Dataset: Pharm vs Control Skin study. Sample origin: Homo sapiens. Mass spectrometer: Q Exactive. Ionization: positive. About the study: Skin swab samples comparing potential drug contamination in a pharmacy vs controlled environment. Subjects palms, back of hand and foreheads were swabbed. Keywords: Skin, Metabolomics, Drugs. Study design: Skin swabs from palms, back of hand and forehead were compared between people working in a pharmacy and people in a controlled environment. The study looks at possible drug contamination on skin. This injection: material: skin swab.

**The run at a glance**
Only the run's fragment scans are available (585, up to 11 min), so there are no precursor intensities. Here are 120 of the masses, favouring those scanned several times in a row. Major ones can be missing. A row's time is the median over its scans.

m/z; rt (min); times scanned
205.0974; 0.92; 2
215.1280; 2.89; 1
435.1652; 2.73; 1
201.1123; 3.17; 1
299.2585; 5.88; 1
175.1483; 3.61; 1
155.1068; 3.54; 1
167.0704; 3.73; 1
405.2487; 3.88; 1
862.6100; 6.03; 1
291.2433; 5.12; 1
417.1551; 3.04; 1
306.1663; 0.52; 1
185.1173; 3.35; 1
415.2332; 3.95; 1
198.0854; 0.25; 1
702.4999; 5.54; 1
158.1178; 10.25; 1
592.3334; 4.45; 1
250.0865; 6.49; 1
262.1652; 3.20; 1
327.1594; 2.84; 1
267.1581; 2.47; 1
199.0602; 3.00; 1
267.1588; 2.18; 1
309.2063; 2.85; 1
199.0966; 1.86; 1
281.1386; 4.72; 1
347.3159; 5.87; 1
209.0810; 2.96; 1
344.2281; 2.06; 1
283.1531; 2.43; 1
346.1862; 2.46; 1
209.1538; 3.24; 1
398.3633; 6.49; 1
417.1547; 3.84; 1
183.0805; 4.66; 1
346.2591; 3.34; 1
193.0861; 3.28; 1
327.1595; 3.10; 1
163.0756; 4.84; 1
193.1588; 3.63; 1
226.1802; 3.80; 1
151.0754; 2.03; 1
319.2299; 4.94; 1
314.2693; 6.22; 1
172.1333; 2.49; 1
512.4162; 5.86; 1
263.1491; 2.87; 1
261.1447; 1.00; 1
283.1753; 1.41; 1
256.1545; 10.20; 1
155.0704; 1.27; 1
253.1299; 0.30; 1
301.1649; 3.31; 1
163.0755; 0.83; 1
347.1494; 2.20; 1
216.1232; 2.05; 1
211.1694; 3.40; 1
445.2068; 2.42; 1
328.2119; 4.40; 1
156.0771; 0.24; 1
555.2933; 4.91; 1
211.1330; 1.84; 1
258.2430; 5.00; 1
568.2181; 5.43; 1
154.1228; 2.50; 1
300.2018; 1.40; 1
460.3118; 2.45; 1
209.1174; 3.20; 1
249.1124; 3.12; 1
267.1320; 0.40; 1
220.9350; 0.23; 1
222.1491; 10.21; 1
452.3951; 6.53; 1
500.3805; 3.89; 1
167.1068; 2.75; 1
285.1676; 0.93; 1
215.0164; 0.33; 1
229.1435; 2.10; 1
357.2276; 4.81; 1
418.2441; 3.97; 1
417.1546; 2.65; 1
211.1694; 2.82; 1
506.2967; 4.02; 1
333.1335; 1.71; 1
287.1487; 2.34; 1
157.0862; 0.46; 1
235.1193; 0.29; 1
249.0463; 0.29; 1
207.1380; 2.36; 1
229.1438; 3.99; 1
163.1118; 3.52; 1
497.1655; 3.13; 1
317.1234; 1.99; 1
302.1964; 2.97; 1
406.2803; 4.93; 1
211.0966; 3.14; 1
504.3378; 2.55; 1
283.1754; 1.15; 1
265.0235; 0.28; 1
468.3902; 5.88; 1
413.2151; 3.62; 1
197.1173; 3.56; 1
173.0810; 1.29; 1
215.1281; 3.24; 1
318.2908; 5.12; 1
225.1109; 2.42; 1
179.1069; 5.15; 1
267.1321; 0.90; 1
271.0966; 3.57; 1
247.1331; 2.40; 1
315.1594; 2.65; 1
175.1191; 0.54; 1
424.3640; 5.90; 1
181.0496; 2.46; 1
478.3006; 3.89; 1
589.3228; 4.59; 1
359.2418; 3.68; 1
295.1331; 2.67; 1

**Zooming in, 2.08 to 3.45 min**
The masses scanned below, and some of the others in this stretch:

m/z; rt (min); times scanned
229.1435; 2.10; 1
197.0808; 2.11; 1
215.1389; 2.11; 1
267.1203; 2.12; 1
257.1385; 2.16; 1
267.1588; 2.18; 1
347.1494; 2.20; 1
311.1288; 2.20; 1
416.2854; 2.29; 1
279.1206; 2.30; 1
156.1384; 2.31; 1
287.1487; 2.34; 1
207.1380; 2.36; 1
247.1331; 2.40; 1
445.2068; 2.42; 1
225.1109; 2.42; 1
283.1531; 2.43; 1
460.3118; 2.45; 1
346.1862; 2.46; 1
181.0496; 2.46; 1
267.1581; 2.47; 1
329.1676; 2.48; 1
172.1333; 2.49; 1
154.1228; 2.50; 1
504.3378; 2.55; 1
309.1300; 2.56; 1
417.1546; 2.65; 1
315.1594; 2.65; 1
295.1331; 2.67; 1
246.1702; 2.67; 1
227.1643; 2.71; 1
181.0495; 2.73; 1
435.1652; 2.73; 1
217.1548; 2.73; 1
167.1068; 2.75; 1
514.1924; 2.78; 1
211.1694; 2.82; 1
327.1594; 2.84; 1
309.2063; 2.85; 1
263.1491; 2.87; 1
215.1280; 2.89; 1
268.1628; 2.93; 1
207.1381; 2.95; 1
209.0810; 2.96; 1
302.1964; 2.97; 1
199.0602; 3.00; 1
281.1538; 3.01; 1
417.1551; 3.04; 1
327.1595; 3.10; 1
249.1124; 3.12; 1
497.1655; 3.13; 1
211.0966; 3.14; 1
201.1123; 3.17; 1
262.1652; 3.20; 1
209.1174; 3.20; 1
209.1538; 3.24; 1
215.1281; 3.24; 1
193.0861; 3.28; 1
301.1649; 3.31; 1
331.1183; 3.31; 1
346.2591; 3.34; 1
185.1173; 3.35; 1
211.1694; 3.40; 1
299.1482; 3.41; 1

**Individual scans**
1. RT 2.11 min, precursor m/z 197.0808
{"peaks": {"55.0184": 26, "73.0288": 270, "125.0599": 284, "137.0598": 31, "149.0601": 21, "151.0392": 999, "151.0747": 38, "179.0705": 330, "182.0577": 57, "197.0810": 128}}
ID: [M+H]+ of C10H12O4; best candidate, uncertain: beta-Hydroxypropiovanillone, COc1cc(C(=O)CCO)ccc1O. Confidence 0.58. Likely class: Organooxygen compounds.
Peaks:
73.0288 C3H5O2+
125.0599 C7H9O2+ (C3H4O2 lost)
151.0392 C8H7O3+ (C2H6O lost)
179.0705 C10H11O3+ (H2O lost)
197.0810 C10H13O4+ (precursor)
Ranked candidates for C10H12O4 [M+H]+:
beta-Hydroxypropiovanillone, COc1cc(C(=O)CCO)ccc1O: 0.58
3-hydroxy-1-(3-hydroxy-4-methoxyphenyl)propan-1-one, COc1ccc(C(=O)CCO)cc1O: 0.03
something else: 0.39

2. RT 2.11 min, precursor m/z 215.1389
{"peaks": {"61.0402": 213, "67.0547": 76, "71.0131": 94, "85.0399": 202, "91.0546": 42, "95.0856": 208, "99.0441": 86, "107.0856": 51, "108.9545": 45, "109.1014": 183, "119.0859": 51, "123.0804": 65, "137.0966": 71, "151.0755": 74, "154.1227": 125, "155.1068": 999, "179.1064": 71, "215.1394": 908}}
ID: [M+H]+ of C10H18N2O3; best candidate, uncertain: Dethiobiotin, CC1NC(=O)NC1CCCCCC(=O)O. Confidence 0.57.
Peaks:
67.0547 C5H7+
71.0131 C3H3O2+
85.0399 C3H5N2O+
91.0546 C7H7+
95.0856 C7H11+
99.0441 C5H7O2+
107.0856 C8H11+
109.1014 C8H13+
119.0859 C9H11+
123.0804 C8H11O+ (C2H8N2O2 lost)
137.0966 C9H13O+ (CH6N2O2 lost)
151.0755 C9H11O2+
154.1227 C9H16NO+ (CH3NO2 lost)
155.1068 C9H15O2+ (CH4N2O lost)
215.1394 C10H19N2O3+ (precursor)
Ranked candidates for C10H18N2O3 [M+H]+:
Dethiobiotin, CC1NC(=O)NC1CCCCCC(=O)O: 0.57
something else: 0.43

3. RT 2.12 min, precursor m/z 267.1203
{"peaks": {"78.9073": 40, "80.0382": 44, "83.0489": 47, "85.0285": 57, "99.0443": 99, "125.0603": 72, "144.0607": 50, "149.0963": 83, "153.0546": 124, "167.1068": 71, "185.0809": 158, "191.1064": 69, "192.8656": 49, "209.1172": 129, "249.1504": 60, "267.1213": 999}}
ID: Tentative composition C12H20NaO5+. A better scan would help confirm this. Confidence 0.70.
Peaks:
83.0489 C5H7O+
85.0285 C4H5O2+
99.0443 C5H7O2+
125.0603 C7H9O2+
149.0963 C10H13O+
153.0546 C8H9O3+
167.1068 C10H15O2+
185.0809 C9H13O4+ (C3H7NaO lost)
191.1064 C12H15O2+
209.1172 C12H17O3+
267.1213 C12H20NaO5+ (precursor)

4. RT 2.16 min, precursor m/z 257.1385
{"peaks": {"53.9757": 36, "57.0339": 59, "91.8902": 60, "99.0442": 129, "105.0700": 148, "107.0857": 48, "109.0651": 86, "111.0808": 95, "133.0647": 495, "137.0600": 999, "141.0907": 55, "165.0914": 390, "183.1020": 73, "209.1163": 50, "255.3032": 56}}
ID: [M+H]+ of C13H20O5; best candidate, uncertain: 2-[4-(3-Hydroxypropyl)-2-methoxyphenoxy]-1,3-propanediol, COc1cc(CCCO)ccc1OC(CO)CO. Confidence 0.62.
Peaks:
57.0339 C3H5O+
99.0442 C5H7O2+
105.0700 C8H9+
107.0857 C8H11+
109.0651 C7H9O+
111.0808 C7H11O+
133.0647 C9H9O+
137.0600 C8H9O2+
141.0907 C8H13O2+
165.0914 C10H13O2+ (C3H8O3 lost)
183.1020 C10H15O3+ (C3H6O2 lost)
Ranked candidates for C13H20O5 [M+H]+:
2-[4-(3-Hydroxypropyl)-2-methoxyphenoxy]-1,3-propanediol, COc1cc(CCCO)ccc1OC(CO)CO: 0.62
something else: 0.38

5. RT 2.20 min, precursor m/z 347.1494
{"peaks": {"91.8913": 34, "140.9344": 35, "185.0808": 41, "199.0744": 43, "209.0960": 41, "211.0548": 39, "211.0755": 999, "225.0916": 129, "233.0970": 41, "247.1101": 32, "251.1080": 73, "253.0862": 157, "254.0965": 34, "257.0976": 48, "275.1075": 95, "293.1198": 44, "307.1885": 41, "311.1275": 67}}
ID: Ion C19H23O6+, likely [M+H]+ of C19H22O6; structure open. Confidence 0.77.
Peaks:
185.0808 C9H13O4+
209.0960 C15H13O+
211.0755 C14H11O2+
225.0916 C15H13O2+
233.0970 C17H13O+
251.1080 C17H15O2+
253.0862 C16H13O3+
275.1075 C19H15O2+
311.1275 C19H19O4+ (2 H2O lost)
Ranked candidates for C19H22O6 [M+H]+:
Oc1ccc2cc1-c1cc(ccc1O)CC(O)C(O)CC(O)C(O)C2: 0.48
Oc1ccc2cc1-c1cc(ccc1O)CC(O)C(O)C(O)CC(O)C2: 0.08
something else: 0.44

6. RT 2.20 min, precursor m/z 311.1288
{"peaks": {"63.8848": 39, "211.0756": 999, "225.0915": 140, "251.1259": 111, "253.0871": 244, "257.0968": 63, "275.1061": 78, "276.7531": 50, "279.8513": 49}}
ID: Appears at about the same time as scan 5, and together they fit one molecule, C19H22O6, as [M+H]+ there and [M+H-2H2O]+ here. That would make the ion C19H19O4+.
Peaks:
211.0756 C14H11O2+
225.0915 C15H13O2+ (C4H6O2 lost)
253.0871 C16H13O3+ (C3H6O lost)
257.0968 C19H13O+ (3 H2O lost)
275.1061 C19H15O2+ (2 H2O lost)
Ranked candidates for C19H18O4 [M+H]+:
O=C1CCc2ccc(O)c(c2)-c2cc(ccc2O)CCC(=O)C1 (in silico): 0.11
O=C1C=CC(O)Cc2ccc(O)c(c2)-c2cc(ccc2O)CC1: 0.06
something else: 0.83

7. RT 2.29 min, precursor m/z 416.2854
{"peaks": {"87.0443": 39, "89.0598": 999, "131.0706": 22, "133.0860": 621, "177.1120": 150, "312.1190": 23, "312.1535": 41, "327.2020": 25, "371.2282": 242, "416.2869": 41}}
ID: Ion C18H42NO9+, likely [M+NH4]+ of C18H38O9; structure open. Confidence 0.83. Likely class: Organooxygen compounds.
Peaks:
89.0598 C4H9O2+
133.0860 C6H13O3+
177.1120 C8H17O4+
371.2282 C16H35O9+ (C2H7N lost)
416.2869 C18H42NO9+ (precursor)
Ranked candidates for C18H38O9 [M+NH4]+:
3,6,9,12,15,18,21,24-octaoxahexacosan-1-ol, CCOCCOCCOCCOCCOCCOCCOCCOCCO: 0.41
something else: 0.59

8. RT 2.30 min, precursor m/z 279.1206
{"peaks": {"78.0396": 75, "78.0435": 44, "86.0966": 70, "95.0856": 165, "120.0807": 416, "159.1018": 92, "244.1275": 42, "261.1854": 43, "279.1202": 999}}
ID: Small ions: 159.1018 C8H15O3+, 120.0807 C8H10N+, 95.0856 C7H11+, 86.0966 C5H12N+. Possible markers: 120.0807 (phenylalanine immonium), 86.0966 (leucine or isoleucine immonium).

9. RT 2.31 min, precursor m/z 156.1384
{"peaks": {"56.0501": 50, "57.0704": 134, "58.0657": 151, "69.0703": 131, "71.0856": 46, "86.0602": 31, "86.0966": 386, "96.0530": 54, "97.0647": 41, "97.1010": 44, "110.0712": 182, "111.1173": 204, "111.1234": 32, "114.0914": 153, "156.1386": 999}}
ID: Likely the lipid FA 9:1 amide (C9H17NO, [M+H]+). Confidence 0.76.
Peaks:
56.0501 C3H6N+
57.0704 C4H9+ (C5H9NO lost)
58.0657 C3H8N+ (C6H10O lost)
69.0703 C5H9+ (C4H9NO lost)
71.0856 C5H11+ (C4H7NO lost)
86.0602 C4H8NO+ (C5H10 lost)
86.0966 C5H12N+ (C4H6O lost)
97.0647 C6H9O+ (C3H9N lost)
97.1010 C7H13+ (C2H5NO lost)
111.1173 C8H15+ (CH3NO lost)
114.0914 C6H12NO+ (C3H6 lost)
156.1386 C9H18NO+ (precursor)

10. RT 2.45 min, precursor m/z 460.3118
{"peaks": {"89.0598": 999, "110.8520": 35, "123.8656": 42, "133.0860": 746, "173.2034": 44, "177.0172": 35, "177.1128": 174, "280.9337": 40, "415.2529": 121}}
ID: [M+NH4]+ of C20H42O10; best candidate, uncertain: PEG-10EO, CCOCCOCCOCCOCCOCCOCCOCCOCCOCCO. Confidence 0.53. Likely class: Organooxygen compounds.
Peaks:
89.0598 C4H9O2+
133.0860 C6H13O3+
177.1128 C8H17O4+
Ranked candidates for C20H42O10 [M+NH4]+:
PEG-10EO, CCOCCOCCOCCOCCOCCOCCOCCOCCOCCO: 0.53
something else: 0.47

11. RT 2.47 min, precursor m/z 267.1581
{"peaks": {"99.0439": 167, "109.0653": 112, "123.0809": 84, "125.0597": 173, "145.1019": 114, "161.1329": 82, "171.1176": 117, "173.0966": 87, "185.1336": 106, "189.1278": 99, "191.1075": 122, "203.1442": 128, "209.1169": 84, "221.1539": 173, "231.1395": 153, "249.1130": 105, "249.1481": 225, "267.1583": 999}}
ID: Precursor loses H2O to 249.1481. Small ions: 161.1329 C12H17+, 125.0597 C7H9O2+, 123.0809 C8H11O+, 109.0653 C7H9O+, 99.0439 C5H7O2+.

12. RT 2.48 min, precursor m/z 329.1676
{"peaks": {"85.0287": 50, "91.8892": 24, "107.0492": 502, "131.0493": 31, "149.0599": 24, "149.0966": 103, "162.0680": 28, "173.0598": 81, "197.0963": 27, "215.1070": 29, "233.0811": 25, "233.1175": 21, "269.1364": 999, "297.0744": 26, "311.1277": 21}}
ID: Small ions: 149.0966 C10H13O+, 107.0492 C7H7O+.

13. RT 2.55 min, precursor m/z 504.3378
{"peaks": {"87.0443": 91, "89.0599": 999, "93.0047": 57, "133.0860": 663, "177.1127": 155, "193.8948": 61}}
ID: [M+NH4]+ of C22H46O11; best candidate, uncertain: CCOCCOCCOCCOCCOCCOCCOCCOCCOCCOCCO. Confidence 0.63. Likely class: Organooxygen compounds.
Peaks:
87.0443 C4H7O2+
89.0599 C4H9O2+
133.0860 C6H13O3+
177.1127 C8H17O4+
Ranked candidates for C22H46O11 [M+NH4]+:
CCOCCOCCOCCOCCOCCOCCOCCOCCOCCOCCO: 0.63
OCCOCCOCCOCCOCCCCOCCOCCOCCOCCOCCO: 0.03
something else: 0.34

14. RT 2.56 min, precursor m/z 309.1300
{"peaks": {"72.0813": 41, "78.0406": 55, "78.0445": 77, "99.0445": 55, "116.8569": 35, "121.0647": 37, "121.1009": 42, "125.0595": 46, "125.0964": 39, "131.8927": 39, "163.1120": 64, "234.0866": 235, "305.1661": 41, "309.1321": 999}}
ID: Ion C14H22NaO6+, likely [M+Na]+ of C14H22O6; structure open. A better scan would help confirm this. Confidence 0.90.
Peaks:
99.0445 C5H7O2+
121.0647 C8H9O+
121.1009 C9H13+
125.0595 C7H9O2+
125.0964 C8H13O+
163.1120 C11H15O+
234.0866 C11H15NaO4+•
309.1321 C14H22NaO6+ (precursor)
Ranked candidates for C14H22O6 [M+Na]+:
COc1cc(CCCO)cc(OC)c1OC(CO)CO: 0.42
something else: 0.58

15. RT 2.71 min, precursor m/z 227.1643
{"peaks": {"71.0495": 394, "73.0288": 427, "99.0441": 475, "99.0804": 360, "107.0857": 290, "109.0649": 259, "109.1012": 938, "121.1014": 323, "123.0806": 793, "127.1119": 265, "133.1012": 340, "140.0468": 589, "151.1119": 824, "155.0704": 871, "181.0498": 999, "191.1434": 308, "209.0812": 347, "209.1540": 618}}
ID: Ion C13H23O3+, likely [M+H]+ of C13H22O3; structure open. Confidence 0.97.
Peaks:
71.0495 C4H7O+
73.0288 C3H5O2+
99.0441 C5H7O2+
99.0804 C6H11O+
107.0857 C8H11+
109.0649 C7H9O+
109.1012 C8H13+
121.1014 C9H13+
123.0806 C8H11O+
127.1119 C8H15O+
133.1012 C10H13+
151.1119 C10H15O+ (C3H8O2 lost)
155.0704 C8H11O3+ (C5H12 lost)
191.1434 C13H19O+ (2 H2O lost)
209.1540 C13H21O2+ (H2O lost)

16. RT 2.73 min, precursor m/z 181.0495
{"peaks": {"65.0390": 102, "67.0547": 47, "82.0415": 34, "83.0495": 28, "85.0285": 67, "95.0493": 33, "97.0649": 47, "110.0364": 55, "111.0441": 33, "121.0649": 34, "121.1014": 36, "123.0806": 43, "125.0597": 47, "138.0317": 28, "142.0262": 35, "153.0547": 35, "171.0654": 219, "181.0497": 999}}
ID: [M+H-H2O]+ of C9H10O5; best candidate, uncertain: Syringic acid, COc1cc(C(=O)O)cc(OC)c1O. Confidence 0.56.
Peaks:
65.0390 C5H5+
67.0547 C5H7+
83.0495 C5H7O+ (C4H2O3 lost)
85.0285 C4H5O2+ (C5H4O2 lost)
95.0493 C6H7O+ (C3H2O3 lost)
97.0649 C6H9O+ (C3O3 lost)
110.0364 C6H6O2+•
111.0441 C6H7O2+ (C3H2O2 lost)
125.0597 C7H9O2+ (C2O2 lost)
138.0317 C7H6O3+•
142.0262 C6H6O4+•
153.0547 C8H9O3+ (CO lost)
181.0497 C9H9O4+ (precursor)
Ranked candidates for C9H10O5 [M+H-H2O]+:
Syringic acid, COc1cc(C(=O)O)cc(OC)c1O: 0.56
3-Hydroxy-4,5-dimethoxybenzoic acid, COc1cc(C(=O)O)cc(O)c1OC: 0.05
something else: 0.39

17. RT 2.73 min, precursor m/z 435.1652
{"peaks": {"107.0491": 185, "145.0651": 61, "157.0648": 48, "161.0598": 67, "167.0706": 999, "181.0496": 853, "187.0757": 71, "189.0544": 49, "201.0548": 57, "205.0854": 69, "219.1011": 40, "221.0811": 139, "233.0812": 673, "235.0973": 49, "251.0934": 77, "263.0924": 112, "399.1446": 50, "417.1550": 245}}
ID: [M+H]+ of C22H26O9; best candidate, uncertain: Ciwujiatone, COc1cc(C(=O)C2COC(c3cc(OC)c(O)c(OC)c3)C2CO)cc(OC)c1O. Confidence 0.62. Likely class: Furanoid lignans.
Peaks:
107.0491 C7H7O+
145.0651 C10H9O+
157.0648 C11H9O+
161.0598 C10H9O2+
167.0706 C9H11O3+
181.0496 C9H9O4+
187.0757 C12H11O2+
189.0544 C11H9O3+
201.0548 C12H9O3+
205.0854 C12H13O3+
221.0811 C12H13O4+
233.0812 C13H13O4+
235.0973 C13H15O4+
263.0924 C14H15O5+
399.1446 C22H23O7+ (2 H2O lost)
417.1550 C22H25O8+ (H2O lost)
Ranked candidates for C22H26O9 [M+H]+:
Ciwujiatone, COc1cc(C(=O)C2COC(c3cc(OC)c(O)c(OC)c3)C2CO)cc(OC)c1O: 0.62
something else: 0.38

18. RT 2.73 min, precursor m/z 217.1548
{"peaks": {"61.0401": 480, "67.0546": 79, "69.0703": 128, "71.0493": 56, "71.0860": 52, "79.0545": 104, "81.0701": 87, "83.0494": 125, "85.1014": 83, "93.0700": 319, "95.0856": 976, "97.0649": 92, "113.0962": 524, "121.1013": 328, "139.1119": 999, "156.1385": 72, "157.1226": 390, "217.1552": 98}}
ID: Ion C10H21N2O3+, likely [M+H]+ of C10H20N2O3; structure open. Confidence 0.79.
Peaks:
67.0546 C5H7+
69.0703 C5H9+
71.0493 C4H7O+
71.0860 C5H11+
79.0545 C6H7+
81.0701 C6H9+
83.0494 C5H7O+
85.1014 C6H13+
93.0700 C7H9+
95.0856 C7H11+
97.0649 C6H9O+
113.0962 C7H13O+
121.1013 C9H13+
139.1119 C9H15O+ (CH6N2O2 lost)
156.1385 C9H18NO+ (CH3NO2 lost)
157.1226 C9H17O2+ (CH4N2O lost)
217.1552 C10H21N2O3+ (precursor)

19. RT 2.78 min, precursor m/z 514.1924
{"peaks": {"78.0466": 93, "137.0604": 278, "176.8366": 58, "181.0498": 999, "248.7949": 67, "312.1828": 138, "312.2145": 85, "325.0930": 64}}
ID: Tentatively COc1cc(CO)ccc1OC1OC(COC(=O)c2cc(OC)c(O)c(OC)c2)C(O)C(O)C1O or a related isomer (C23H28O12, [M+NH4]+). Confidence 0.54. Likely class: Tannins.
Peaks:
137.0604 C8H9O2+
181.0498 C9H9O4+
325.0930 C15H17O8+

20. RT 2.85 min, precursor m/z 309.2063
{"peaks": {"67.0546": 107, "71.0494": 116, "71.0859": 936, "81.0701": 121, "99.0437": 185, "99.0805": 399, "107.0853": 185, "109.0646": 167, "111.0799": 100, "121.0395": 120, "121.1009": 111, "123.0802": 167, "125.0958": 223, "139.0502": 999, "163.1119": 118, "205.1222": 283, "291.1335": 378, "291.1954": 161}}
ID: The ion is C18H29O4+. Confidence 0.93.
Peaks:
67.0546 C5H7+
71.0494 C4H7O+
71.0859 C5H11+
81.0701 C6H9+
99.0437 C5H7O2+
99.0805 C6H11O+
107.0853 C8H11+
109.0646 C7H9O+
111.0799 C7H11O+
121.1009 C9H13+
123.0802 C8H11O+
125.0958 C8H13O+
163.1119 C11H15O+
205.1222 C13H17O2+
291.1954 C18H27O3+ (H2O lost)

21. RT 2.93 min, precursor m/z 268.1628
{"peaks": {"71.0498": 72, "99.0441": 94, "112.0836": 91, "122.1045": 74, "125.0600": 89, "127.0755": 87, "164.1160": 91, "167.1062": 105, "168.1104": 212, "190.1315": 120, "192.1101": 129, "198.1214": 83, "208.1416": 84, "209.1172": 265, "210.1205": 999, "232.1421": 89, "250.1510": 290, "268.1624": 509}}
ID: The ion is C15H23O4+. The selected precursor is its M+1 isotope peak.

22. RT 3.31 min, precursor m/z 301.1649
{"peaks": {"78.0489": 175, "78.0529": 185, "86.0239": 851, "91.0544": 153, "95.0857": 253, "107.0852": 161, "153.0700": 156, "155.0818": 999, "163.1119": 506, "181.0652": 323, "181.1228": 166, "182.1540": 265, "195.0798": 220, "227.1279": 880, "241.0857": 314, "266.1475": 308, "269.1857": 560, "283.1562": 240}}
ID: Tentative composition C15H25O6+. A better scan would help confirm this.

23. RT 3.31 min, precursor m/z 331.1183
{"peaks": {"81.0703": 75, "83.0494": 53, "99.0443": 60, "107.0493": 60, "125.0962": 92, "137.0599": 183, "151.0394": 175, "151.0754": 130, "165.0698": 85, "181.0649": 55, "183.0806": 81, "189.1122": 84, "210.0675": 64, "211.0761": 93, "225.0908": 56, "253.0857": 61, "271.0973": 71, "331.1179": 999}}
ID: Tentative composition C18H19O6+. Confidence 0.59.
Peaks:
81.0703 C6H9+
83.0494 C5H7O+
99.0443 C5H7O2+
107.0493 C7H7O+
125.0962 C8H13O+
137.0599 C8H9O2+
151.0394 C8H7O3+
151.0754 C9H11O2+
165.0698 C13H9+
181.0649 C13H9O+
183.0806 C13H11O+
210.0675 C14H10O2+•
211.0761 C14H11O2+
225.0908 C15H13O2+
253.0857 C16H13O3+ (C2H6O3 lost)
271.0973 C16H15O4+ (C2H4O2 lost)
331.1179 C18H19O6+ (precursor)

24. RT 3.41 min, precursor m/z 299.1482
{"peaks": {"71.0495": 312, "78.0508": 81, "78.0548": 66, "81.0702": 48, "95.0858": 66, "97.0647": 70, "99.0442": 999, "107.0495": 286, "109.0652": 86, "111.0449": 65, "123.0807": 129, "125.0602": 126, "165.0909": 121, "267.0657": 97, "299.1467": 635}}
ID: Small ions: 125.0602 C7H9O2+, 123.0807 C8H11O+, 109.0652 C7H9O+, 107.0495 C7H7O+, 99.0442 C5H7O2+, 97.0647 C6H9O+, 95.0858 C7H11+, 78.0548 C2H8NO2+, 71.0495 C4H7O+.

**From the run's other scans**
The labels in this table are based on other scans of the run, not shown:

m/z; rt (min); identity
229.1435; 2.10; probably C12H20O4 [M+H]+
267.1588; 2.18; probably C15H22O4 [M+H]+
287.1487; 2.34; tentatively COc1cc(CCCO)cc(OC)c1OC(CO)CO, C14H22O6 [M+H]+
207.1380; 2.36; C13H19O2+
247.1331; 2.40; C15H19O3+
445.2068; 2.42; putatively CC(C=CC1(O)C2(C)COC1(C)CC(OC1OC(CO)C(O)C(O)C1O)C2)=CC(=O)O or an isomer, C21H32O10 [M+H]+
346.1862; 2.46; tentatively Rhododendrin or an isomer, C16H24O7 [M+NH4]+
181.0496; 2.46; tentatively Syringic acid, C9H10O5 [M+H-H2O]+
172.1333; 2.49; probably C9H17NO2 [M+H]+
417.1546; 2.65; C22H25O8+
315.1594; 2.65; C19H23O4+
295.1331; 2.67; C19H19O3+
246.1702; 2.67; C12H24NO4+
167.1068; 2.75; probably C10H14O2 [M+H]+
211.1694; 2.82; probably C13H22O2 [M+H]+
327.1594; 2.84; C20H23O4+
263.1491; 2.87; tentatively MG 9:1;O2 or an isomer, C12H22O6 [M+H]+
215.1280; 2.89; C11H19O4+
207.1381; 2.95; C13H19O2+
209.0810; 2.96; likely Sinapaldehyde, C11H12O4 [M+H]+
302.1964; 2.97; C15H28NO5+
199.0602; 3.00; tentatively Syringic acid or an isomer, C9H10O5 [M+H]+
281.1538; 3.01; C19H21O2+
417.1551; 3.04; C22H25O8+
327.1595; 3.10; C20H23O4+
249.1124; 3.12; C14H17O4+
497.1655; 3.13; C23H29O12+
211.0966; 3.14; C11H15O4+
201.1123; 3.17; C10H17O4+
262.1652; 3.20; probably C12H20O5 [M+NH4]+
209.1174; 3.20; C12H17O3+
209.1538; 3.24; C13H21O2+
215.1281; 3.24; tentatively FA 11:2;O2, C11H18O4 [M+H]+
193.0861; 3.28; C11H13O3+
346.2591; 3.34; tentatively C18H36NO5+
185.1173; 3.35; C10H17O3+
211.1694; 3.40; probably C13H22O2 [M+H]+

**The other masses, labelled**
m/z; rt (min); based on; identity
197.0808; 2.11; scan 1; tentatively beta-Hydroxypropiovanillone, C10H12O4 [M+H]+
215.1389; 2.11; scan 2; tentatively Dethiobiotin, C10H18N2O3 [M+H]+
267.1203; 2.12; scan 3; tentatively C12H20NaO5+
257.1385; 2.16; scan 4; tentatively 2-[4-(3-Hydroxypropyl)-2-methoxyphenoxy]-1,3-propanediol, C13H20O5 [M+H]+
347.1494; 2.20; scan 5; probably C19H22O6 [M+H]+
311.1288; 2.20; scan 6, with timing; probably [M+H-2H2O]+ of the molecule that gives 347.1494 (C19H22O6)
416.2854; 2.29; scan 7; probably C18H38O9 [M+NH4]+
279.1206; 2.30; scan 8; unknown
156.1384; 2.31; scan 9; likely FA 9:1 amide, C9H17NO [M+H]+
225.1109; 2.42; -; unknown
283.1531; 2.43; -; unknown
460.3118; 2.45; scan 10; tentatively PEG-10EO, C20H42O10 [M+NH4]+, usually a lab contaminant
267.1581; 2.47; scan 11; unknown
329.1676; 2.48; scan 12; unknown
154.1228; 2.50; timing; probably [M+H-H2O]+ of the molecule that gives 172.1333 (C9H17NO2)
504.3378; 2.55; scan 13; tentatively CCOCCOCCOCCOCCOCCOCCOCCOCCOCCOCCO, C22H46O11 [M+NH4]+, usually a lab contaminant
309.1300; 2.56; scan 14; probably C14H22O6 [M+Na]+
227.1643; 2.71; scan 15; probably C13H22O3 [M+H]+
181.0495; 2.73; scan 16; tentatively Syringic acid, C9H10O5 [M+H-H2O]+
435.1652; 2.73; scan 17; tentatively Ciwujiatone, C22H26O9 [M+H]+
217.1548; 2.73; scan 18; probably C10H20N2O3 [M+H]+
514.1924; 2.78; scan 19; tentatively COc1cc(CO)ccc1OC1OC(COC(=O)c2cc(OC)c(O)c(OC)c2)C(O)C(O)C1O or an isomer, C23H28O12 [M+NH4]+
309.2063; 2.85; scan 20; C18H29O4+
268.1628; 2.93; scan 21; perhaps an isotope peak of C15H23O4+
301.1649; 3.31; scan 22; tentatively C15H25O6+
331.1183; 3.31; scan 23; tentatively C18H19O6+
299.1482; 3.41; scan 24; unknown

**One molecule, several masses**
- At 2.20 min, 2 masses probably come from one molecule, C19H22O6: 347.1494 [M+H]+ and 311.1288 [M+H-2H2O]+.
- At 2.49 min, 2 masses probably come from one molecule, C9H17NO2: 172.1333 [M+H]+ and 154.1228 [M+H-H2O]+.